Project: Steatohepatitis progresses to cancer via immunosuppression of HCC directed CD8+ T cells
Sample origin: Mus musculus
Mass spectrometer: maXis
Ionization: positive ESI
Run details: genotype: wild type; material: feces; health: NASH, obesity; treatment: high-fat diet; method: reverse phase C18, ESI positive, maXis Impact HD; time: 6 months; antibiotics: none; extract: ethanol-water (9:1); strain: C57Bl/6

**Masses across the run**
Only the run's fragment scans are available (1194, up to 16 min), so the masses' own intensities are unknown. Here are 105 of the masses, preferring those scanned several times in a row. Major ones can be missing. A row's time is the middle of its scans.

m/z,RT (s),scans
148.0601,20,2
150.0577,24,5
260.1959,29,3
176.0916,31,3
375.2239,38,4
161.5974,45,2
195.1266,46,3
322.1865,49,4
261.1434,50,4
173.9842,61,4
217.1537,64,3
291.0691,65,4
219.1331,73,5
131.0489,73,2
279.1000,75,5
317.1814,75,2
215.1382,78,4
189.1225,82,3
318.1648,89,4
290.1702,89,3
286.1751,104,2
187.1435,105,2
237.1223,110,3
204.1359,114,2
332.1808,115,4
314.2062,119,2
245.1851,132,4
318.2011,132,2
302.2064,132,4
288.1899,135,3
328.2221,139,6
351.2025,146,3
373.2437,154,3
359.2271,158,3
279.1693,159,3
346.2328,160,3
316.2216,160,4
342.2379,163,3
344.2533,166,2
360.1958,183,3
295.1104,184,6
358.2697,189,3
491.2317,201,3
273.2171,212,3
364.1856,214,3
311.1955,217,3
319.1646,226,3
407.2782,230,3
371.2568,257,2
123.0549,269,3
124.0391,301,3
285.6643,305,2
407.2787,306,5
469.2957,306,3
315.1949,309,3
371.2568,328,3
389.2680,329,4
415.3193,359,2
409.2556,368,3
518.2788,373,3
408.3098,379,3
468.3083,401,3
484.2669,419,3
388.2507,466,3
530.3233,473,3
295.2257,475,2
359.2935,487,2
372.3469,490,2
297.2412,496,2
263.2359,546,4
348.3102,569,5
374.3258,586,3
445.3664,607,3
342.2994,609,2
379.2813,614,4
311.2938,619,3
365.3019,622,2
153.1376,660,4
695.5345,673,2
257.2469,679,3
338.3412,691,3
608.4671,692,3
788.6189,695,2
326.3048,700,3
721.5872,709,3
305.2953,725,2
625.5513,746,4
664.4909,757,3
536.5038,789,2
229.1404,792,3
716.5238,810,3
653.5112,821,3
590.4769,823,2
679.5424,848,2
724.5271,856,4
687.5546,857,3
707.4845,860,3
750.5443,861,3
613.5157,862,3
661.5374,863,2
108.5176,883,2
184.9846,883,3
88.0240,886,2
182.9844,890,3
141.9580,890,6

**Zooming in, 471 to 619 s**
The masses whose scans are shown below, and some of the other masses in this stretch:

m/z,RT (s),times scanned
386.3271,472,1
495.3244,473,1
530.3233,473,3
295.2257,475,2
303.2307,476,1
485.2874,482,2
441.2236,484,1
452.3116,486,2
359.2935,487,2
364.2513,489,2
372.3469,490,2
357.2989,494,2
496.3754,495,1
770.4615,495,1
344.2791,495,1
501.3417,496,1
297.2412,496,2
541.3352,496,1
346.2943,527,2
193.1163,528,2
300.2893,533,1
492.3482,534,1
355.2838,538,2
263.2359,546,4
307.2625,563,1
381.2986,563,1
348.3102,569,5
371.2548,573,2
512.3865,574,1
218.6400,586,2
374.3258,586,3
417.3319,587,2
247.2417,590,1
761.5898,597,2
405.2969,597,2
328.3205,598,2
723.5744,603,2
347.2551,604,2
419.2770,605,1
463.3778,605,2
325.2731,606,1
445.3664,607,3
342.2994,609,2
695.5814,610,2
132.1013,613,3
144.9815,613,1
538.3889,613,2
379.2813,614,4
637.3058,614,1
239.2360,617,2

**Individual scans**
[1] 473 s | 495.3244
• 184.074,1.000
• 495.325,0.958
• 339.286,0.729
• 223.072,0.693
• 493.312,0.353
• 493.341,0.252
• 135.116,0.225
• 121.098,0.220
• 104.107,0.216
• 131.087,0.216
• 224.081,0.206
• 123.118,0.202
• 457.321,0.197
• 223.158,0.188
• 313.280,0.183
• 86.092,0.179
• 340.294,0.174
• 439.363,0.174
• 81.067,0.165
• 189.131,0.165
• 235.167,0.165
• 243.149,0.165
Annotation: Low-mass fragments fit 135.116 C10H15+, 104.107 C5H14NO+. Commonly read as 104.107 (choline), though other structures fit. No confident formula. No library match.

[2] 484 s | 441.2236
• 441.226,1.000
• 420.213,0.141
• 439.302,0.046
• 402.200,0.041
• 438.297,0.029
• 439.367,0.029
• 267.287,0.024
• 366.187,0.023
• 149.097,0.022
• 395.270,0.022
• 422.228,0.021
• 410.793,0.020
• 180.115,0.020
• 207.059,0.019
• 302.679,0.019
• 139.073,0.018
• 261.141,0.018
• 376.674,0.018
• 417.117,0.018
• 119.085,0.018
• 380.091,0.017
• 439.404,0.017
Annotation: Ion formula probably C24H34NaO6+.

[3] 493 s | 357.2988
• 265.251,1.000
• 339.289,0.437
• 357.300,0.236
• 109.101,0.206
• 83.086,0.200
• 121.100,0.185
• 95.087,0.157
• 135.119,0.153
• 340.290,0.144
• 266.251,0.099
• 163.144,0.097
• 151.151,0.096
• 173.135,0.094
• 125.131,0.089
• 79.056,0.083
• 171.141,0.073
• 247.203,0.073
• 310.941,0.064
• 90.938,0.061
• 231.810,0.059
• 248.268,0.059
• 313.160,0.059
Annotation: Composition C21H41O4+; not identified further.
Assigned peaks:
  m/z 357.300 C21H41O4+ precursor
  m/z 339.289 C21H39O3+ (loss of H2O)
  m/z 265.251 C18H33O+ (loss of C3H8O3)
  m/z 121.100 C9H13+
  m/z 109.101 C8H13+
  m/z 83.086 C6H11+

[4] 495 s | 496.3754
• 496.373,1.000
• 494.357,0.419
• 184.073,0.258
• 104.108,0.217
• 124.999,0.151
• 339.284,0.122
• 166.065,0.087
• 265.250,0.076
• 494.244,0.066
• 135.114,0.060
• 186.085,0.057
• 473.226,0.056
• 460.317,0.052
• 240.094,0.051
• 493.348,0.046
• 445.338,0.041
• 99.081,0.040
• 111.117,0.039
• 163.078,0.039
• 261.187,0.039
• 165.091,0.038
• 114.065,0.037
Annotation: Likely formula C25H54NO6P ([M+H]+, ion C25H55NO6P+).

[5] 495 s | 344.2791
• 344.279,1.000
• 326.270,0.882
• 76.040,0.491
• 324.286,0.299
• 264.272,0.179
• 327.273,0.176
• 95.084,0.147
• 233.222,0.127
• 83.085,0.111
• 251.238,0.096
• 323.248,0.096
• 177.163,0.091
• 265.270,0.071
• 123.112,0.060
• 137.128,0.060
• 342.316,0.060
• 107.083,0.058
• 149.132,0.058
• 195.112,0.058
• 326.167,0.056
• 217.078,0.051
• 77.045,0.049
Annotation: Composition C19H38NO4+; not identified further.

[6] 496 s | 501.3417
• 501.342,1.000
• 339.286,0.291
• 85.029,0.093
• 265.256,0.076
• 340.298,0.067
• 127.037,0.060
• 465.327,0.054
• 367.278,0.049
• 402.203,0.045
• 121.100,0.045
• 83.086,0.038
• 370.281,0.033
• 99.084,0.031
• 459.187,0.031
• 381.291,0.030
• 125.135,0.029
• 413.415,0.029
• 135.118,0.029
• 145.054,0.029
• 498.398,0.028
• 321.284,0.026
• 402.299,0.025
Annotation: Ion formula probably C27H49O8+. This scan alone may not settle the call.

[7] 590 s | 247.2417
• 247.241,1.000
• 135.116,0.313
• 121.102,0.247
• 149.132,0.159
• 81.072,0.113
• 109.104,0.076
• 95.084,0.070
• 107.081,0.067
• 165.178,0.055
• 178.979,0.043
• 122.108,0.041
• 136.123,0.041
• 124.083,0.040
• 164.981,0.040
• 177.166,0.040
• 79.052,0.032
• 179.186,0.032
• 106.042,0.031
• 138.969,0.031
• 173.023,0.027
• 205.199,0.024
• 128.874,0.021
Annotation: Ion formula probably C18H31+. This scan alone may not settle the call.
Assigned peaks:
  m/z 247.241 C18H31+ precursor
  m/z 149.132 C11H17+ (loss of C7H14)
  m/z 135.116 C10H15+
  m/z 121.102 C9H13+

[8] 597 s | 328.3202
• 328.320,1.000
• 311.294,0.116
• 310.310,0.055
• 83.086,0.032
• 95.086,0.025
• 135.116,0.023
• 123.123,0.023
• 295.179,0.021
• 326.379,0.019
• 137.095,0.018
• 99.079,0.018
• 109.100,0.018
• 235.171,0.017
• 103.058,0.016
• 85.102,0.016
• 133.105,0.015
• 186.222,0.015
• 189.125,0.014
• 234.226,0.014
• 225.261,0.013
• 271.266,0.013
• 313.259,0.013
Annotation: Tentatively NAE 18:0, CCCCCCCCCCCCCCCCCC(=O)NCCO or a related isomer (C20H41NO2, [M+H]+).

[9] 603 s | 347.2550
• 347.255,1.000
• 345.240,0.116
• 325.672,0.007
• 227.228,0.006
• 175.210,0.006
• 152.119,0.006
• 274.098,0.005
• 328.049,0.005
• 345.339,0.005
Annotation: Ion formula probably C20H36NaO3+. This scan alone may not settle the call.

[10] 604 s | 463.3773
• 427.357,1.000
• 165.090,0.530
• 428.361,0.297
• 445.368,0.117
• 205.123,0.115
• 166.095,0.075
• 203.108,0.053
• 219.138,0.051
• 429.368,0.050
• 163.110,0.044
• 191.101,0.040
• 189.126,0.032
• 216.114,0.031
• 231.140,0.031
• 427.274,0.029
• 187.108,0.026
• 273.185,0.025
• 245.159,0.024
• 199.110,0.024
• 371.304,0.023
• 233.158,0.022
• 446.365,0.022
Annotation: Tentatively Cc1c(C)c2c(c(C)c1O)CCC(C)(CCCC(C)CCCC(C)(O)CCCC(C)(C)O)O2 or a related isomer (C29H50O4, [M+H]+). Likely class: Prenol lipids.
Assigned peaks:
  m/z 445.368 C29H49O3+ (loss of H2O)
  m/z 427.357 C29H47O2+ (loss of 2 H2O)
  m/z 219.138 C14H19O2+
  m/z 205.123 C13H17O2+
  m/z 165.090 C10H13O2+
Structure candidates for C29H50O4 [M+H]+, most likely first:
  Cc1c(C)c2c(c(C)c1O)CCC(C)(CCCC(C)CCCC(C)(O)CCCC(C)(C)O)O2 (0.37)
  CC1=C(C)C(=O)C(CCC(C)(O)CCCC(C)CCCC(C)CCCC(C)(C)O)=C(C)C1=O (0.10)
  Cc1c(C)c2c(c(C)c1O)CCC(C)(CCCC(C)CC(O)CC(C)CCCC(C)(C)O)O2 (0.09)
  Cc1c(C)c2c(c(C)c1O)CC(O)C(C)(CCCC(C)CCCC(C)CCCC(C)CO)O2 (in silico) (0.04)
  not listed (0.40)

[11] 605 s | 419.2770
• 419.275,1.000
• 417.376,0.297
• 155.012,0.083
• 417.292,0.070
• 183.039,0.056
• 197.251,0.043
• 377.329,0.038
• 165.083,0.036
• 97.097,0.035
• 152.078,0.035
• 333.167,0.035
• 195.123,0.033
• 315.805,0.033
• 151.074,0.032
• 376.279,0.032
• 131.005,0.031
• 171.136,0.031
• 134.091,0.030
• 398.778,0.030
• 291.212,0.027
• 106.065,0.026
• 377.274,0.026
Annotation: Low-mass fragments fit 106.065 C7H8N+. No confident formula. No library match.

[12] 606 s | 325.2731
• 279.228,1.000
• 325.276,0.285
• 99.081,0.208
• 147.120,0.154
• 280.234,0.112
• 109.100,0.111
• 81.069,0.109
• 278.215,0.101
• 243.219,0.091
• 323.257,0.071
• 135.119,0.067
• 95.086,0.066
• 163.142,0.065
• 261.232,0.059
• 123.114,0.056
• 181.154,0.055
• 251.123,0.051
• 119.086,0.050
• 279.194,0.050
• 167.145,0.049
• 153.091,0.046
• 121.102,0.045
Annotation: Composition C20H37O3+; not identified further. This scan alone may not settle the call. Some main peaks are unassigned, so the spectrum may be mixed.

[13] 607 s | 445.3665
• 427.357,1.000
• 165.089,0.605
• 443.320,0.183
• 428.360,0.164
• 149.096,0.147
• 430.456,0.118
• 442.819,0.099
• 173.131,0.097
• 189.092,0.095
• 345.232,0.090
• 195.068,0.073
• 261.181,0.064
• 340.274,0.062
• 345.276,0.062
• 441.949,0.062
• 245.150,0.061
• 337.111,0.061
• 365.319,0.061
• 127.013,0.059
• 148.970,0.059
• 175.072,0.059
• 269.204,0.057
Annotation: Elutes with scan 10, and the two masses fit one molecule, C29H50O4, as [M+H]+ there and [M+H-H2O]+ here. That would make the ion C29H49O3+.
Assigned peaks:
  m/z 427.357 C29H47O2+ (loss of H2O)
  m/z 365.319 C27H41+
  m/z 173.131 C13H17+
  m/z 149.096 C10H13O+

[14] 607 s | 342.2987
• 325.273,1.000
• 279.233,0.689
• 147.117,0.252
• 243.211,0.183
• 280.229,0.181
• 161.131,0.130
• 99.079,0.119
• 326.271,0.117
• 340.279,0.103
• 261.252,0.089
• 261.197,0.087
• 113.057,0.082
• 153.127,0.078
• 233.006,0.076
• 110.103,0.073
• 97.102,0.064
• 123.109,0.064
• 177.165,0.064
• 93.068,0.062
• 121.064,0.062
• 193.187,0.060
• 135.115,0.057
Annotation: Composition C20H40NO3+; not identified further.
Assigned peaks:
  m/z 325.273 C20H37O3+ (loss of NH3)
  m/z 243.211 C18H27+
  m/z 161.131 C12H17+
  m/z 153.127 C10H17O+
  m/z 147.117 C11H15+
  m/z 121.064 C8H9O+
  m/z 97.102 C7H13+

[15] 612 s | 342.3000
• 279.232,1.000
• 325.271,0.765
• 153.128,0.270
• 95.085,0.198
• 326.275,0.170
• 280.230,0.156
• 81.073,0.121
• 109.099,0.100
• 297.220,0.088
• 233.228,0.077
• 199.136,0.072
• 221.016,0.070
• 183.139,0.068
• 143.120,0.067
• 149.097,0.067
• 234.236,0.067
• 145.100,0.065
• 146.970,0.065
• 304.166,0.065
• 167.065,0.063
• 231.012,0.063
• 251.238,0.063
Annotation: Composition C20H40NO3+; not identified further.
Assigned peaks:
  m/z 325.271 C20H37O3+ (loss of NH3)
  m/z 279.232 C18H31O2+
  m/z 153.128 C10H17O+
  m/z 95.085 C7H11+

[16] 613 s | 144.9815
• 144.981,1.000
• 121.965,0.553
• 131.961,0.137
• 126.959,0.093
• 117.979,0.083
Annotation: Reads as inorganic or metal-containing ion.

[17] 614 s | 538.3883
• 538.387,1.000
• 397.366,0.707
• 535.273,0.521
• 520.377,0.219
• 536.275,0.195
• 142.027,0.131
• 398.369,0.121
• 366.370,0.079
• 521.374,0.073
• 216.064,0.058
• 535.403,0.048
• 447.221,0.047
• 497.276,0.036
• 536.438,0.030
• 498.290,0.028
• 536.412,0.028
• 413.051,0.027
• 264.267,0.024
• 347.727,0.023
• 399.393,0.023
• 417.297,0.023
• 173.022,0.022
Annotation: lysophosphatidylethanolamine; LPE 22:0; C27H56NO7P; [M+H]+.
Assigned peaks:
  m/z 538.387 C27H57NO7P+ precursor
  m/z 520.377 C27H55NO6P+ (loss of H2O)
  m/z 397.366 C25H49O3+
  m/z 366.370 C24H48NO+

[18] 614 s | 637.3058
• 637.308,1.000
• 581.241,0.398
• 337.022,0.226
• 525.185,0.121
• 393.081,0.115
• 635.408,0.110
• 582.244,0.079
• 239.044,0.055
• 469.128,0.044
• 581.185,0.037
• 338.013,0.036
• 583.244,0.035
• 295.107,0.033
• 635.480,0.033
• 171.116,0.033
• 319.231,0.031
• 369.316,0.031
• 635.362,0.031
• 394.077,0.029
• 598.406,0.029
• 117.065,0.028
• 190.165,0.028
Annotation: Mass differences fit C4H8 to 581.241. Low-mass fragments fit 171.116 C13H15+, 117.065 C4H9N2O2+. No confident formula. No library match.

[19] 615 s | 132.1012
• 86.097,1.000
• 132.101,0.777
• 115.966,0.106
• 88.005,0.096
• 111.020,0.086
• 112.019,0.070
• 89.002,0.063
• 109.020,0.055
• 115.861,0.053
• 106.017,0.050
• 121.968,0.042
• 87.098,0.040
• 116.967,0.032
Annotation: Tentatively Leucine, CC(C)CC(N)C(=O)O or a related isomer (C6H13NO2, [M+H]+). Likely class: Carboxylic acids and derivatives. This scan alone may not settle the call.
Assigned peaks:
  m/z 132.101 C6H14NO2+ precursor
  m/z 86.097 C5H12N+ (loss of CH2O2)

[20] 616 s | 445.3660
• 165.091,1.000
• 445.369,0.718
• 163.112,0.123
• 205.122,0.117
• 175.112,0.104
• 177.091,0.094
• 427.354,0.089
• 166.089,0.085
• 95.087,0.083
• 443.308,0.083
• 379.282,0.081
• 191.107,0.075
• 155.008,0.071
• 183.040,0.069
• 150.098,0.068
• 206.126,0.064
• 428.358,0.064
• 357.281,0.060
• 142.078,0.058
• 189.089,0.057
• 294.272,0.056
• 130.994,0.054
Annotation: Elutes with scan 10, and the two masses fit one molecule, C29H50O4, as [M+H]+ there and [M+H-H2O]+ here. That would make the ion C29H49O3+.
Assigned peaks:
  m/z 445.369 C29H49O3+ precursor
  m/z 427.354 C29H47O2+ (loss of H2O)
  m/z 205.122 C13H17O2+
  m/z 191.107 C12H15O2+
  m/z 177.091 C11H13O2+
  m/z 175.112 C12H15O+
  m/z 165.091 C10H13O2+
  m/z 163.112 C11H15O+
Structure candidates for C29H48O3 [M+H]+, most likely first:
  Cc1c(C)c2c(c(C)c1O)CC(=O)C(C)(CCCC(C)CCCC(C)CCCC(C)C)O2 (0.07)
  Cc1c(C)c2c(c(C)c1O)CCC(C)(CCCC(C)CCCC(C)CCCC1(C)CO1)O2 (in silico) (0.04)
  not listed (0.89)

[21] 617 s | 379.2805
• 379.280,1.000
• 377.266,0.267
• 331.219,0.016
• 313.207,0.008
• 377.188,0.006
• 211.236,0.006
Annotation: Ion formula probably C21H40NaO4+. This scan alone may not settle the call.

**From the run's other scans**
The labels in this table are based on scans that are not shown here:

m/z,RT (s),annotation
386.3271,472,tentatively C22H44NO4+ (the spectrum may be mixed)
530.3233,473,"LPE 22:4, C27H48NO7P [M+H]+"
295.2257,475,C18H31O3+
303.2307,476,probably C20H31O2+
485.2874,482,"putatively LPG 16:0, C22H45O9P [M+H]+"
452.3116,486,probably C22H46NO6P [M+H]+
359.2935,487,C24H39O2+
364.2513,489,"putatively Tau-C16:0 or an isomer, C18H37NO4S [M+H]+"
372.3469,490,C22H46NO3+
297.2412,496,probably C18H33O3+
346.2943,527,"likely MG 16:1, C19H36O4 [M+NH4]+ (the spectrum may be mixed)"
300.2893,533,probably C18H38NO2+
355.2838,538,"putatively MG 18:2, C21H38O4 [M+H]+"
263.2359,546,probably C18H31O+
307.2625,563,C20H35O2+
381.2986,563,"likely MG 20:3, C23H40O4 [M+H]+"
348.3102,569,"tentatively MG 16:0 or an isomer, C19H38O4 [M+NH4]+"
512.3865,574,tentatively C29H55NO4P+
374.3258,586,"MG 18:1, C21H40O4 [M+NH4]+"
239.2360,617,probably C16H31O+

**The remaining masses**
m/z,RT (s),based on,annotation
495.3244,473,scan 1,unlabelled
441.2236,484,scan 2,tentatively C24H34NaO6+
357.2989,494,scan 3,C21H41O4+
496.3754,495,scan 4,probably C25H54NO6P [M+H]+
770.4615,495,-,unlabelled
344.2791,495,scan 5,probably C19H38NO4+
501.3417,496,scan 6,tentatively C27H49O8+
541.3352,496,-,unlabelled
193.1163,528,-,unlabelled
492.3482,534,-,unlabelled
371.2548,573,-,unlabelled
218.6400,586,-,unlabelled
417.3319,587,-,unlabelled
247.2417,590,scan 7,tentatively C18H31+
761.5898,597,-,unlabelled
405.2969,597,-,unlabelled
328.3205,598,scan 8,"tentatively NAE 18:0 or an isomer, C20H41NO2 [M+H]+"
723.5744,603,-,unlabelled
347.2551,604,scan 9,tentatively C20H36NaO3+
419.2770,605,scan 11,unlabelled
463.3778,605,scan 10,"tentatively Cc1c(C)c2c(c(C)c1O)CCC(C)(CCCC(C)CCCC(C)(O)CCCC(C)(C)O)O2 or an isomer, C29H50O4 [M+H]+"
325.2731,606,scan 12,probably C20H37O3+ (the spectrum may be mixed)
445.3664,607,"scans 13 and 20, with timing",probably [M+H-H2O]+ of the molecule that gives 463.3778 (C29H50O4)
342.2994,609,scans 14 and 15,C20H40NO3+
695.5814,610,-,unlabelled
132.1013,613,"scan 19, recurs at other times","tentatively Leucine or an isomer, C6H13NO2 [M+H]+ (perhaps background, or a peak's tail)"
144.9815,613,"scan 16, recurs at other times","probably an inorganic or metal-containing ion (perhaps background, or a peak's tail)"
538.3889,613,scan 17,"LPE 22:0, C27H56NO7P [M+H]+"
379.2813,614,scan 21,tentatively C21H40NaO4+
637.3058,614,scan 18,unlabelled

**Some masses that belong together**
- At 605 s, 2 masses probably come from one molecule, tentatively Cc1c(C)c2c(c(C)c1O)CCC(C)(CCCC(C)CCCC(C)(O)CCCC(C)(C)O)O2 or an isomer (C29H50O4): 463.3778 [M+H]+ and 445.3664 [M+H-H2O]+.